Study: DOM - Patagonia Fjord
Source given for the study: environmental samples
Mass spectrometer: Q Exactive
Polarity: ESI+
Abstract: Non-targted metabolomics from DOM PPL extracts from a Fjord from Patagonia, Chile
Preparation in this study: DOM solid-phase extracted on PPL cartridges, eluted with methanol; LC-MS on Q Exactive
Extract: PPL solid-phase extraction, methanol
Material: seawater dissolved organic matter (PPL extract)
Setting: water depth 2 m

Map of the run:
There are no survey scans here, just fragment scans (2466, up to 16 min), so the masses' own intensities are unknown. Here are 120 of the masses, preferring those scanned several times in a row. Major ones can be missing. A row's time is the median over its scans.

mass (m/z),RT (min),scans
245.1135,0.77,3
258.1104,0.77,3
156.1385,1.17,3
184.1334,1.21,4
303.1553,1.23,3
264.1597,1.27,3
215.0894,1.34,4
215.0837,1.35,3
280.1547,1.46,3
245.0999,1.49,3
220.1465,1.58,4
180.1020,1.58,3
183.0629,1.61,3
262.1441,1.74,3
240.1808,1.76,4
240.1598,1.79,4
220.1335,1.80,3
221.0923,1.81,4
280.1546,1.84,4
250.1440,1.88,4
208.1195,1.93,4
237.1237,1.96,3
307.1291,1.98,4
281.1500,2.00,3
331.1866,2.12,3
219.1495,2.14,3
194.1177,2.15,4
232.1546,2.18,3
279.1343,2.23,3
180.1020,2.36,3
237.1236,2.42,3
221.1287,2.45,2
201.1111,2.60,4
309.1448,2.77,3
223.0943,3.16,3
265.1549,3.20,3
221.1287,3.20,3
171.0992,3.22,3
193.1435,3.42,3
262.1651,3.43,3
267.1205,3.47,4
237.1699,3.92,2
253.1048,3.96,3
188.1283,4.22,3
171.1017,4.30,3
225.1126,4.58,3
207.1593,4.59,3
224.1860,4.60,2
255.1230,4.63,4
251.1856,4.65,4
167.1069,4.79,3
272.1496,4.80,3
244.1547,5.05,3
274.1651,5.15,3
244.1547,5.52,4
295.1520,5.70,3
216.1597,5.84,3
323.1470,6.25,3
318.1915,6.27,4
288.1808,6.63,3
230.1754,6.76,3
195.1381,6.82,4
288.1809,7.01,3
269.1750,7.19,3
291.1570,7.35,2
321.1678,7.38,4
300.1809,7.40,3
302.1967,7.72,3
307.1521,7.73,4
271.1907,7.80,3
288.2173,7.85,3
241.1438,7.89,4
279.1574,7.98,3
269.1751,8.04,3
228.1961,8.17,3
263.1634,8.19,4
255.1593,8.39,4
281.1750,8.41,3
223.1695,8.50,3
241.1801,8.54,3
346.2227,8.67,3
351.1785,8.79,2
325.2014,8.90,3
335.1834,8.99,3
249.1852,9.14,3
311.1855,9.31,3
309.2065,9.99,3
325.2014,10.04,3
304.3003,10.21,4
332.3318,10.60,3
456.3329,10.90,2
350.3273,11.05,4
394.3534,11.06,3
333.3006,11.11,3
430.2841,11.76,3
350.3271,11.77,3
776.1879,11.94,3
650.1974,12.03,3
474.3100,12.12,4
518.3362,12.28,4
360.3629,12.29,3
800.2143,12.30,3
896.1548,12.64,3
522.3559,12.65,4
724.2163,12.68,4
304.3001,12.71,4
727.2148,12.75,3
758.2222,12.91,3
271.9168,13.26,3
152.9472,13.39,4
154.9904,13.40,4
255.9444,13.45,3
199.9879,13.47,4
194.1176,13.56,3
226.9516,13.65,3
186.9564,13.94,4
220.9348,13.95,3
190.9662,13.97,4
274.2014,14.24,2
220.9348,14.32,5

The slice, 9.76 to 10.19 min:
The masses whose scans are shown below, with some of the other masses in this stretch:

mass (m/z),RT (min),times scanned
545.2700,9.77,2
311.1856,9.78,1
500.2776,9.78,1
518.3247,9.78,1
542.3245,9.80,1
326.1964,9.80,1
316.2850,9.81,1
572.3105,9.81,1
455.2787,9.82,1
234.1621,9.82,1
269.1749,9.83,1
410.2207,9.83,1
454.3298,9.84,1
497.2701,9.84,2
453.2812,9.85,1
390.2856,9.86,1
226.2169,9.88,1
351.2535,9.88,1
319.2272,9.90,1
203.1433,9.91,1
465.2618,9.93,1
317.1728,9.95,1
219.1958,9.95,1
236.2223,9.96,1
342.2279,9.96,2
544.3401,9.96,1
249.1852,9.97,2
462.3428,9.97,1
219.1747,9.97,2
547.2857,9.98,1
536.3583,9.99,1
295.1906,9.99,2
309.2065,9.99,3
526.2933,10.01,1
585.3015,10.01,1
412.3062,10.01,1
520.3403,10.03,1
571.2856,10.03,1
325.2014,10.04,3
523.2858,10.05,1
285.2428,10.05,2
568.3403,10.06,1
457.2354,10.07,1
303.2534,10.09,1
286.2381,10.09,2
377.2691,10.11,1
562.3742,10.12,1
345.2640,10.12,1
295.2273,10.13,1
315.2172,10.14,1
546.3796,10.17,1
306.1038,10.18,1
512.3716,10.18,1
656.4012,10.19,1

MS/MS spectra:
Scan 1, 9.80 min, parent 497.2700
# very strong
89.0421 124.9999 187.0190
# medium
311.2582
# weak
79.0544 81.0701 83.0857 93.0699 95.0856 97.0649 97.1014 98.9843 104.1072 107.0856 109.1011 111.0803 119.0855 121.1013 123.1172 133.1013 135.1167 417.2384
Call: Candidate ion formulas, none certain: C28H42NaO4S+, score 0.10. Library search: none.

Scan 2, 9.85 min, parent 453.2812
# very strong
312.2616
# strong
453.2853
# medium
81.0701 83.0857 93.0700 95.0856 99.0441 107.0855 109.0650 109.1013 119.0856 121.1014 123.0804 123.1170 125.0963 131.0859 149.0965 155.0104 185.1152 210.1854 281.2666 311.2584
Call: Tentative composition C21H43NO7P+. What was isolated is the M+1 isotope of that ion.

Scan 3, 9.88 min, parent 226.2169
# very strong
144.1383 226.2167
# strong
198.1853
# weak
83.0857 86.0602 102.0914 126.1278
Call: Ion formula C14H28NO+; adduct and structure open. Confidence 1.00.
Peaks: m/z 226.2167 C14H28NO+ (precursor) | m/z 198.1853 C12H24NO+ (C2H4 lost) | m/z 144.1383 C8H18NO+ (C6H10 lost) | m/z 83.0857 C6H11+

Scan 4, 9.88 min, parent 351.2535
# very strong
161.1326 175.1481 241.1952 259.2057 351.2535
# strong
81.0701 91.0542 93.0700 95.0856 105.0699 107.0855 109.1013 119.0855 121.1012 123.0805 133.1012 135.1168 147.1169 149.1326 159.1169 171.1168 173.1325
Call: Probably MG 18:4, C21H34O4, as [M+H]+. Confidence 0.71.
Peaks: m/z 351.2535 C21H35O4+ (precursor) | m/z 259.2057 C18H27O+ (C3H8O3 lost) | m/z 241.1952 C18H25+ | m/z 175.1481 C13H19+ | m/z 173.1325 C13H17+ | m/z 171.1168 C13H15+ | m/z 161.1326 C12H17+ | m/z 159.1169 C12H15+ | m/z 149.1326 C11H17+ | m/z 147.1169 C11H15+ | m/z 135.1168 C10H15+ | m/z 133.1012 C10H13+ | m/z 119.0855 C9H11+ | m/z 109.1013 C8H13+ | m/z 107.0855 C8H11+ | m/z 105.0699 C8H9+ | m/z 95.0856 C7H11+ | m/z 93.0700 C7H9+ | m/z 91.0542 C7H7+ | m/z 81.0701 C6H9+

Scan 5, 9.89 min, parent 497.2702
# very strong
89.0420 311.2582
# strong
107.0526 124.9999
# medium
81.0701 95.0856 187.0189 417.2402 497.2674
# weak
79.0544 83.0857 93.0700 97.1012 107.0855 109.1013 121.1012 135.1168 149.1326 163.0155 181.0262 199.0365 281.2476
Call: Low-mass fragments fit 95.0856 C7H11+, 81.0701 C6H9+. Candidate ion formulas, none certain: C28H42NaO4S+, score 0.19. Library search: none.

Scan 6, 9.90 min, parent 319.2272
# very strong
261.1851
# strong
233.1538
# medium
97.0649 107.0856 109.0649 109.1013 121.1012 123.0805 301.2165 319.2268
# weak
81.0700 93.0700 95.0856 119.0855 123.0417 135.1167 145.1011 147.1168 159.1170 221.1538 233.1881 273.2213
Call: Ion formula C20H31O3+; adduct and structure open. Confidence 1.00.
Peaks: m/z 319.2268 C20H31O3+ (precursor) | m/z 301.2165 C20H29O2+ (H2O lost) | m/z 261.1851 C17H25O2+ (C3H6O lost) | m/z 233.1538 C15H21O2+ (C5H10O lost) | m/z 147.1168 C11H15+ | m/z 109.1013 C8H13+ | m/z 109.0649 C7H9O+ | m/z 107.0856 C8H11+ | m/z 97.0649 C6H9O+ | m/z 95.0856 C7H11+

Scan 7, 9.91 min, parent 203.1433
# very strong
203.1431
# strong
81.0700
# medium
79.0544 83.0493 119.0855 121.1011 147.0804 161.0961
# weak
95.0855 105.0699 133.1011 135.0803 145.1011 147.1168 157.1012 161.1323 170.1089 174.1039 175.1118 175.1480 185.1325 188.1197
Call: Ion formula C14H19O+; adduct and structure open. Confidence 1.00.
Peaks: m/z 203.1431 C14H19O+ (precursor) | m/z 185.1325 C14H17+ (H2O lost) | m/z 175.1480 C13H19+ (CO lost) | m/z 175.1118 C12H15O+ (C2H4 lost) | m/z 170.1089 C13H14+• | m/z 161.1323 C12H17+ (C2H2O lost) | m/z 161.0961 C11H13O+ (C3H6 lost) | m/z 157.1012 C12H13+ (C2H6O lost) | m/z 147.1168 C11H15+ (C3H4O lost) | m/z 147.0804 C10H11O+ (C4H8 lost) | m/z 145.1011 C11H13+ (C3H6O lost) | m/z 135.0803 C9H11O+ (C5H8 lost) | m/z 133.1011 C10H13+ (C4H6O lost) | m/z 119.0855 C9H11+ (C5H8O lost) | m/z 105.0699 C8H9+ (C6H10O lost) | m/z 95.0855 C7H11+ | m/z 83.0493 C5H7O+ | m/z 81.0700 C6H9+ | m/z 79.0544 C6H7+

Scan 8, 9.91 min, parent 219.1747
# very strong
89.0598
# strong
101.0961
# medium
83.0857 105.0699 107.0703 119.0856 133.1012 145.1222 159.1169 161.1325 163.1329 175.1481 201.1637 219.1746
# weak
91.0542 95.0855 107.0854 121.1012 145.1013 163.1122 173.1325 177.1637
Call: Ion formula C15H23O+; adduct and structure open. Much of the strong signal is not assigned to this ion.

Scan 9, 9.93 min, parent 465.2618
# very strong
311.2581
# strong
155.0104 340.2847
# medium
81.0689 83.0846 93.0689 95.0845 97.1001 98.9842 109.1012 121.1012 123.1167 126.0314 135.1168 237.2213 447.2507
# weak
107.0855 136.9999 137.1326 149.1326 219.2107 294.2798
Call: Tentative composition C22H42O8P+. Confidence 0.81.
Peaks: m/z 447.2507 C22H40O7P+ (H2O lost) | m/z 311.2581 C19H35O3+ | m/z 237.2213 C16H29O+ | m/z 219.2107 C16H27+ | m/z 155.0104 C3H8O5P+ | m/z 149.1326 C11H17+ | m/z 136.9999 C3H6O4P+ | m/z 135.1168 C10H15+ | m/z 123.1167 C9H15+ | m/z 109.1012 C8H13+ | m/z 107.0855 C8H11+ | m/z 98.9842 H4O4P+ | m/z 83.0846 C6H11+ | m/z 81.0689 C6H9+

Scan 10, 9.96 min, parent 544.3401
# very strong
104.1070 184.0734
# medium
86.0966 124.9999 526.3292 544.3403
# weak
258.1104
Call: Fragments are those of a lysophosphatidylcholine. Mass fits LPC 20:4, C28H50NO7P, as [M+H]+.
Peaks: m/z 544.3403 C28H51NO7P+ (precursor) | m/z 526.3292 C28H49NO6P+ (H2O lost) | m/z 184.0734 C5H15NO4P+ | m/z 124.9999 C2H6O4P+ | m/z 104.1070 C5H14NO+ | m/z 86.0966 C5H12N+

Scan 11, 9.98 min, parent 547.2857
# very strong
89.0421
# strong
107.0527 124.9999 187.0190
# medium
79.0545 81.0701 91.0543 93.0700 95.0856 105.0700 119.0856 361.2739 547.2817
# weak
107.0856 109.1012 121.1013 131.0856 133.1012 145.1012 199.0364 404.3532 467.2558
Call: Low-mass fragments fit 119.0856 C9H11+, 105.0700 C8H9+, 95.0856 C7H11+, 93.0700 C7H9+, 91.0543 C7H7+, 81.0701 C6H9+, 79.0545 C6H7+. Candidate ion formulas, none certain: C27H48O7PS+, score 0.12. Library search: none.

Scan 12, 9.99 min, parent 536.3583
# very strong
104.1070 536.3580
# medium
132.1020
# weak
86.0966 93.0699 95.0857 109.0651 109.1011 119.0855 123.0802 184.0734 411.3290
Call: Candidate ion formulas, none certain: C30H50NO7+, score 0.85. Top candidate: [M+H]+ of C30H49NO7. Under C30H50NO7+: fragment formulas: 132.1020 C6H14NO2+, 104.1070 C5H14NO+, 86.0966 C5H12N+. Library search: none.

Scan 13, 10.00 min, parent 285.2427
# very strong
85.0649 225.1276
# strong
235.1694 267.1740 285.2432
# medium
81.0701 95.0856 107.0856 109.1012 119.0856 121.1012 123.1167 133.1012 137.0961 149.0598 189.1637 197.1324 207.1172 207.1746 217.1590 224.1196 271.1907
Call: Likely formula C17H32O3 ([M+H]+, ion C17H33O3+). Confidence 0.76.
Peaks: m/z 285.2432 C17H33O3+ (precursor) | m/z 207.1746 C14H23O+ | m/z 189.1637 C14H21+ | m/z 137.0961 C9H13O+ | m/z 133.1012 C10H13+ | m/z 123.1167 C9H15+ | m/z 119.0856 C9H11+ | m/z 109.1012 C8H13+ | m/z 107.0856 C8H11+ | m/z 95.0856 C7H11+ | m/z 85.0649 C5H9O+ | m/z 81.0701 C6H9+

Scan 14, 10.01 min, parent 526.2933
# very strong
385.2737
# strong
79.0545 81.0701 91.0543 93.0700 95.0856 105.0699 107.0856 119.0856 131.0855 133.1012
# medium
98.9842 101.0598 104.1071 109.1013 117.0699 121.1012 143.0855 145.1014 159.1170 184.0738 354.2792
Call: Ion formula C27H45NO7P+; adduct and structure open. Confidence 1.00.
Peaks: m/z 385.2737 C25H37O3+ | m/z 354.2792 C24H36NO+ | m/z 184.0738 C5H15NO4P+ | m/z 159.1170 C12H15+ | m/z 145.1014 C11H13+ | m/z 143.0855 C11H11+ | m/z 133.1012 C10H13+ | m/z 131.0855 C10H11+ | m/z 119.0856 C9H11+ | m/z 117.0699 C9H9+ | m/z 109.1013 C8H13+ | m/z 107.0856 C8H11+ | m/z 105.0699 C8H9+ | m/z 104.1071 C5H14NO+ | m/z 101.0598 C5H9O2+ | m/z 98.9842 H4O4P+ | m/z 95.0856 C7H11+ | m/z 93.0700 C7H9+ | m/z 91.0543 C7H7+ | m/z 81.0701 C6H9+ | m/z 79.0545 C6H7+

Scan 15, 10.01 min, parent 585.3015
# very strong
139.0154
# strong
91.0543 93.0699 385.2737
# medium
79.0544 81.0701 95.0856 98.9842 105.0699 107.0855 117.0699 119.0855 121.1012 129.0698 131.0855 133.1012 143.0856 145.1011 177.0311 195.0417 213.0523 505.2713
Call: Low-mass fragments fit 145.1011 C11H13+, 143.0856 C11H11+, 133.1012 C10H13+, 131.0855 C10H11+, 129.0698 C10H9+, 119.0855 C9H11+, 117.0699 C9H9+, 107.0855 C8H11+, 105.0699 C8H9+, 95.0856 C7H11+, 93.0699 C7H9+, 91.0543 C7H7+, 81.0701 C6H9+, 79.0544 C6H7+. Commonly read as 91.0543 (benzyl or tropylium), though other structures fit. Formula: undetermined. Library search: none.

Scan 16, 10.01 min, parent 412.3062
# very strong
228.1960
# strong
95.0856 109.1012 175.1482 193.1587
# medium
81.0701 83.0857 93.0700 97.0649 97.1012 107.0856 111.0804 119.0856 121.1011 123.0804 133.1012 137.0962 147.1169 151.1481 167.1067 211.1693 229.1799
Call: Tentative composition C23H42NO5+. Confidence 0.86.
Peaks: m/z 229.1799 C13H25O3+ | m/z 228.1960 C13H26NO2+ | m/z 211.1693 C13H23O2+ | m/z 193.1587 C13H21O+ | m/z 175.1482 C13H19+ | m/z 167.1067 C10H15O2+ | m/z 151.1481 C11H19+ | m/z 147.1169 C11H15+ | m/z 137.0962 C9H13O+ | m/z 133.1012 C10H13+ | m/z 119.0856 C9H11+ | m/z 111.0804 C7H11O+ | m/z 109.1012 C8H13+ | m/z 107.0856 C8H11+ | m/z 97.1012 C7H13+ | m/z 97.0649 C6H9O+ | m/z 95.0856 C7H11+ | m/z 93.0700 C7H9+ | m/z 83.0857 C6H11+ | m/z 81.0701 C6H9+

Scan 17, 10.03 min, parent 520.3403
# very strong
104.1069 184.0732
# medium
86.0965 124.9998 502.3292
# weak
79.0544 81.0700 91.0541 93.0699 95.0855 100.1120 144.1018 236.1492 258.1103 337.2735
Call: lysophosphatidylcholine; LPC 18:2; C26H50NO7P; [M+H]+.
Peaks: m/z 502.3292 C26H49NO6P+ (H2O lost) | m/z 184.0732 C5H15NO4P+ | m/z 124.9998 C2H6O4P+ | m/z 104.1069 C5H14NO+ | m/z 86.0965 C5H12N+

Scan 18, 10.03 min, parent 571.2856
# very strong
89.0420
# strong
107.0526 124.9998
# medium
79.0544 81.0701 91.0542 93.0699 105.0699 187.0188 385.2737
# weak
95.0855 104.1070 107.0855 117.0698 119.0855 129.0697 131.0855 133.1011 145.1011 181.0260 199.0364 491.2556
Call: Low-mass fragments fit 105.0699 C8H9+, 93.0699 C7H9+, 91.0542 C7H7+, 81.0701 C6H9+, 79.0544 C6H7+. Formula: undetermined. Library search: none.

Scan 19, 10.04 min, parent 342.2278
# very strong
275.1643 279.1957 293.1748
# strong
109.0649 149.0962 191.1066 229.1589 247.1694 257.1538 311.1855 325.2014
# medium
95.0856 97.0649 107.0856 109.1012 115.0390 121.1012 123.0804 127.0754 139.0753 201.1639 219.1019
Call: Likely formula C18H28O5 ([M+NH4]+, ion C18H32NO5+). Confidence 0.96.
Peaks: m/z 325.2014 C18H29O5+ (NH3 lost) | m/z 311.1855 C17H27O5+ (CH5N lost) | m/z 293.1748 C17H25O4+ | m/z 279.1957 C17H27O3+ (CH5NO2 lost) | m/z 275.1643 C17H23O3+ | m/z 257.1538 C17H21O2+ | m/z 247.1694 C16H23O2+ | m/z 229.1589 C16H21O+ | m/z 201.1639 C15H21+ | m/z 149.0962 C10H13O+ | m/z 139.0753 C8H11O2+ | m/z 127.0754 C7H11O2+ | m/z 115.0390 C5H7O3+ | m/z 109.1012 C8H13+ | m/z 109.0649 C7H9O+ | m/z 107.0856 C8H11+ | m/z 97.0649 C6H9O+ | m/z 95.0856 C7H11+

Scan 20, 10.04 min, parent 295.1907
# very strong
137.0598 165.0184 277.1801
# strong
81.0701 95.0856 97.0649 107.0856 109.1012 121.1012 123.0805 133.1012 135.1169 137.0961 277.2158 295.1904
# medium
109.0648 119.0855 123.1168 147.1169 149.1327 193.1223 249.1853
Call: Ion formula C17H27O4+; adduct and structure open. Confidence 1.00.
Peaks: m/z 295.1904 C17H27O4+ (precursor) | m/z 277.1801 C17H25O3+ (H2O lost) | m/z 249.1853 C16H25O2+ (CH2O2 lost) | m/z 193.1223 C12H17O2+ | m/z 149.1327 C11H17+ | m/z 147.1169 C11H15+ | m/z 137.0961 C9H13O+ | m/z 137.0598 C8H9O2+ | m/z 135.1169 C10H15+ | m/z 133.1012 C10H13+ | m/z 123.1168 C9H15+ | m/z 119.0855 C9H11+ | m/z 109.1012 C8H13+ | m/z 109.0648 C7H9O+ | m/z 107.0856 C8H11+ | m/z 97.0649 C6H9O+ | m/z 95.0856 C7H11+ | m/z 81.0701 C6H9+
Possible structures for C17H26O4 [M+H]+ (probability): Nordihydrocapsiate, COc1cc(COC(=O)CCCCCC(C)C)ccc1O 0.13 | 3,7,11-trimethyl-2,6,10-triene-1,14-tetradecyl dioic acid, CC(=CCCC(C)=CC(=O)O)CCC=C(C)CCC(=O)O 0.04 | Phytuberin, CC(=O)OC(C)(C)C1CCC2(C)COC3(C)C=COC23C1 0.04 | other 0.79

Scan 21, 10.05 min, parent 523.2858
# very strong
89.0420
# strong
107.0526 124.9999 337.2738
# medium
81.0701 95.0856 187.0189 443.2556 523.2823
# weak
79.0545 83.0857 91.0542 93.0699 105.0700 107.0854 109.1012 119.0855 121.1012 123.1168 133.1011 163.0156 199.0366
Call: Low-mass fragments fit 95.0856 C7H11+, 81.0701 C6H9+. Formula: undetermined. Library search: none.

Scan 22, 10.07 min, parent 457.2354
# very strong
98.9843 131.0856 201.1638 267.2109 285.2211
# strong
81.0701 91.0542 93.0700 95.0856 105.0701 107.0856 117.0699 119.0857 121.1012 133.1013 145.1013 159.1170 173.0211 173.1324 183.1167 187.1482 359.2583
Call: Tentatively the lipid LPA 20:5 (C23H37O7P, [M+H]+). Confidence 0.51.
Peaks: m/z 359.2583 C23H35O3+ (H3PO4 lost) | m/z 285.2211 C20H29O+ | m/z 267.2109 C20H27+ | m/z 201.1638 C15H21+ | m/z 187.1482 C14H19+ | m/z 183.1167 C14H15+ | m/z 173.1324 C13H17+ | m/z 173.0211 C3H10O6P+ | m/z 159.1170 C12H15+ | m/z 145.1013 C11H13+ | m/z 133.1013 C10H13+ | m/z 131.0856 C10H11+ | m/z 119.0857 C9H11+ | m/z 117.0699 C9H9+ | m/z 107.0856 C8H11+ | m/z 105.0701 C8H9+ | m/z 98.9843 H4O4P+ | m/z 95.0856 C7H11+ | m/z 93.0700 C7H9+ | m/z 91.0542 C7H7+ | m/z 81.0701 C6H9+

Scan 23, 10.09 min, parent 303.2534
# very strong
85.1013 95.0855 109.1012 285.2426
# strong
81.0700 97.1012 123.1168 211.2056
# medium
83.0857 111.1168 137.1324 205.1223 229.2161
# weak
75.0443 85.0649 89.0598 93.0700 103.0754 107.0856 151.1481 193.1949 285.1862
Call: Level 3: C17H34O4 | [M+H]+ | MG 14:0 or isomer.
Peaks: m/z 285.2426 C17H33O3+ (H2O lost) | m/z 229.2161 C14H29O2+ (C3H6O2 lost) | m/z 211.2056 C14H27O+ (C3H8O3 lost) | m/z 193.1949 C14H25+ | m/z 151.1481 C11H19+ | m/z 137.1324 C10H17+ | m/z 123.1168 C9H15+ | m/z 111.1168 C8H15+ | m/z 109.1012 C8H13+ | m/z 103.0754 C5H11O2+ | m/z 97.1012 C7H13+ | m/z 95.0855 C7H11+ | m/z 85.1013 C6H13+ | m/z 85.0649 C5H9O+ | m/z 83.0857 C6H11+ | m/z 81.0700 C6H9+ | m/z 75.0443 C3H7O2+

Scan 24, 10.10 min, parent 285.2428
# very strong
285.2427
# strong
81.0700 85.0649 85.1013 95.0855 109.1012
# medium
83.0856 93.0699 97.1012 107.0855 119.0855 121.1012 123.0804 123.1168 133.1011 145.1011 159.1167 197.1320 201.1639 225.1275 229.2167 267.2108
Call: Comes out with scan 23, and together they fit one molecule, C17H34O4, as [M+H]+ there and [M+H-H2O]+ here. That would make the ion C17H33O3+.
Peaks: m/z 285.2427 C17H33O3+ (precursor) | m/z 229.2167 C14H29O2+ (C3H4O lost) | m/z 201.1639 C15H21+ | m/z 145.1011 C11H13+ | m/z 133.1011 C10H13+ | m/z 123.1168 C9H15+ | m/z 119.0855 C9H11+ | m/z 109.1012 C8H13+ | m/z 107.0855 C8H11+ | m/z 97.1012 C7H13+ | m/z 95.0855 C7H11+ | m/z 93.0699 C7H9+ | m/z 85.1013 C6H13+ | m/z 85.0649 C5H9O+ | m/z 83.0856 C6H11+ | m/z 81.0700 C6H9+

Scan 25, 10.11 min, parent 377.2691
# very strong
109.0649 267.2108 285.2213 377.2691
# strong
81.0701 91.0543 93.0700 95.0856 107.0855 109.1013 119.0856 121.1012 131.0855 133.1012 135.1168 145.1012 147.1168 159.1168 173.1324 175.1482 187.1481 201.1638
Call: Ion formula C23H37O4+; adduct and structure open. Confidence 1.00.
Peaks: m/z 377.2691 C23H37O4+ (precursor) | m/z 285.2213 C20H29O+ (C3H8O3 lost) | m/z 267.2108 C20H27+ | m/z 201.1638 C15H21+ | m/z 187.1481 C14H19+ | m/z 175.1482 C13H19+ | m/z 173.1324 C13H17+ | m/z 159.1168 C12H15+ | m/z 147.1168 C11H15+ | m/z 145.1012 C11H13+ | m/z 135.1168 C10H15+ | m/z 133.1012 C10H13+ | m/z 131.0855 C10H11+ | m/z 119.0856 C9H11+ | m/z 109.1013 C8H13+ | m/z 109.0649 C7H9O+ | m/z 107.0855 C8H11+ | m/z 95.0856 C7H11+ | m/z 93.0700 C7H9+ | m/z 91.0543 C7H7+ | m/z 81.0701 C6H9+

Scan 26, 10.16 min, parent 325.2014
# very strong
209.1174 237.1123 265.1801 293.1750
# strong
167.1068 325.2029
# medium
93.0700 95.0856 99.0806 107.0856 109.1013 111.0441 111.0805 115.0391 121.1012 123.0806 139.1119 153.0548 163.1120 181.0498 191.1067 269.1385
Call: Likely formula C18H28O5 ([M+H]+, ion C18H29O5+). Confidence 0.80.
Peaks: m/z 325.2029 C18H29O5+ (precursor) | m/z 293.1750 C17H25O4+ (CH4O lost) | m/z 269.1385 C14H21O5+ (C4H8 lost) | m/z 265.1801 C16H25O3+ (C2H4O2 lost) | m/z 237.1123 C13H17O4+ (C5H12O lost) | m/z 209.1174 C12H17O3+ | m/z 191.1067 C12H15O2+ | m/z 181.0498 C9H9O4+ | m/z 167.1068 C10H15O2+ | m/z 163.1120 C11H15O+ | m/z 153.0548 C8H9O3+ | m/z 139.1119 C9H15O+ | m/z 115.0391 C5H7O3+ | m/z 111.0805 C7H11O+ | m/z 111.0441 C6H7O2+ | m/z 109.1013 C8H13+ | m/z 107.0856 C8H11+ | m/z 99.0806 C6H11O+ | m/z 95.0856 C7H11+ | m/z 93.0700 C7H9+

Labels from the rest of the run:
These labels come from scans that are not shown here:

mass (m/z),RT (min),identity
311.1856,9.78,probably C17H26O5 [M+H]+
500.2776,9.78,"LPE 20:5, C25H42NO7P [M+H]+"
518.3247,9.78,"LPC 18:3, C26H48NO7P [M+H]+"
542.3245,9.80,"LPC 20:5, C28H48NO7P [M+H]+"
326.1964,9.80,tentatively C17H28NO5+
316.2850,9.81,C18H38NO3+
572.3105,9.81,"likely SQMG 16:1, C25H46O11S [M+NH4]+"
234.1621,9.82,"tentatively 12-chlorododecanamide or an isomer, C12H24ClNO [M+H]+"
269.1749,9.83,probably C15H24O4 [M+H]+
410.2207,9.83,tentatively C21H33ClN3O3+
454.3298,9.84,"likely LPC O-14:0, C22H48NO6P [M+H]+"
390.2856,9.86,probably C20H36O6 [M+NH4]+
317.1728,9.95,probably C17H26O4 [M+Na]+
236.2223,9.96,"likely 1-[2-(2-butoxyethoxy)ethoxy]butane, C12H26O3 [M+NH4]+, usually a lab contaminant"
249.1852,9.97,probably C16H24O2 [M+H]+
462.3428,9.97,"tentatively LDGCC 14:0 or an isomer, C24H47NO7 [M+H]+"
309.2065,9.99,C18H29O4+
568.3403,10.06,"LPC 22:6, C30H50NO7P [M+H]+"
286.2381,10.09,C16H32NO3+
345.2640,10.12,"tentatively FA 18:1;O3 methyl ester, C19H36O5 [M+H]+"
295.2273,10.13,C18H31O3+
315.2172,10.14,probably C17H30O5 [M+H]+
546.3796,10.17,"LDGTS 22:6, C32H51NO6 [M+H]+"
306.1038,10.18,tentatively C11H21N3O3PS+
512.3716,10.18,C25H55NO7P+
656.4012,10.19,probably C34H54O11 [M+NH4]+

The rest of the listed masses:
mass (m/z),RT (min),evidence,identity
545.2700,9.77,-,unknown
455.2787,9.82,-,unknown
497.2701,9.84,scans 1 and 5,unknown
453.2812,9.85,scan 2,perhaps an isotope peak of C21H43NO7P+
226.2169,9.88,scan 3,C14H28NO+
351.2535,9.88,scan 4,"likely MG 18:4, C21H34O4 [M+H]+"
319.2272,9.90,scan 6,C20H31O3+
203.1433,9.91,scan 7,C14H19O+
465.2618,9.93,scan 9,tentatively C22H42O8P+
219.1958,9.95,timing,"probably [M+H]+ of the molecule that gives 236.2223 (likely 1-[2-(2-butoxyethoxy)ethoxy]butane), usually a lab contaminant"
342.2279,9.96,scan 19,probably C18H28O5 [M+NH4]+
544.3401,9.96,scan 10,"LPC 20:4, C28H50NO7P [M+H]+"
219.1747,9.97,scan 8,probably C15H23O+ (the spectrum may be mixed)
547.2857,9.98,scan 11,unknown
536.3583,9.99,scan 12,unknown
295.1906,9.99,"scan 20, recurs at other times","C17H27O4+ (perhaps background, or a peak's tail)"
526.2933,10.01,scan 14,C27H45NO7P+
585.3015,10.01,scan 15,unknown
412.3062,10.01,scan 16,tentatively C23H42NO5+
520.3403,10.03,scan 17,"LPC 18:2, C26H50NO7P [M+H]+"
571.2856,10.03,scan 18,unknown
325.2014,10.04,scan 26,probably C18H28O5 [M+H]+
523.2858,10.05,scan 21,unknown
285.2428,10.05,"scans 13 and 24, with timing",probably [M+H-H2O]+ of the molecule that gives 303.2534 (tentatively MG 14:0 or an isomer)
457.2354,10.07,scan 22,"tentatively LPA 20:5, C23H37O7P [M+H]+"
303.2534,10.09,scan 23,"tentatively MG 14:0 or an isomer, C17H34O4 [M+H]+"
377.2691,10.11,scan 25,C23H37O4+
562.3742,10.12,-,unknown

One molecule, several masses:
- At 9.96 min, 2 masses probably come from one molecule, likely 1-[2-(2-butoxyethoxy)ethoxy]butane (C12H26O3), usually a lab contaminant: 236.2223 [M+NH4]+ and 219.1958 [M+H]+.
- At 10.09 min, 2 masses probably come from one molecule, tentatively MG 14:0 or an isomer (C17H34O4): 303.2534 [M+H]+ and 285.2428 [M+H-H2O]+.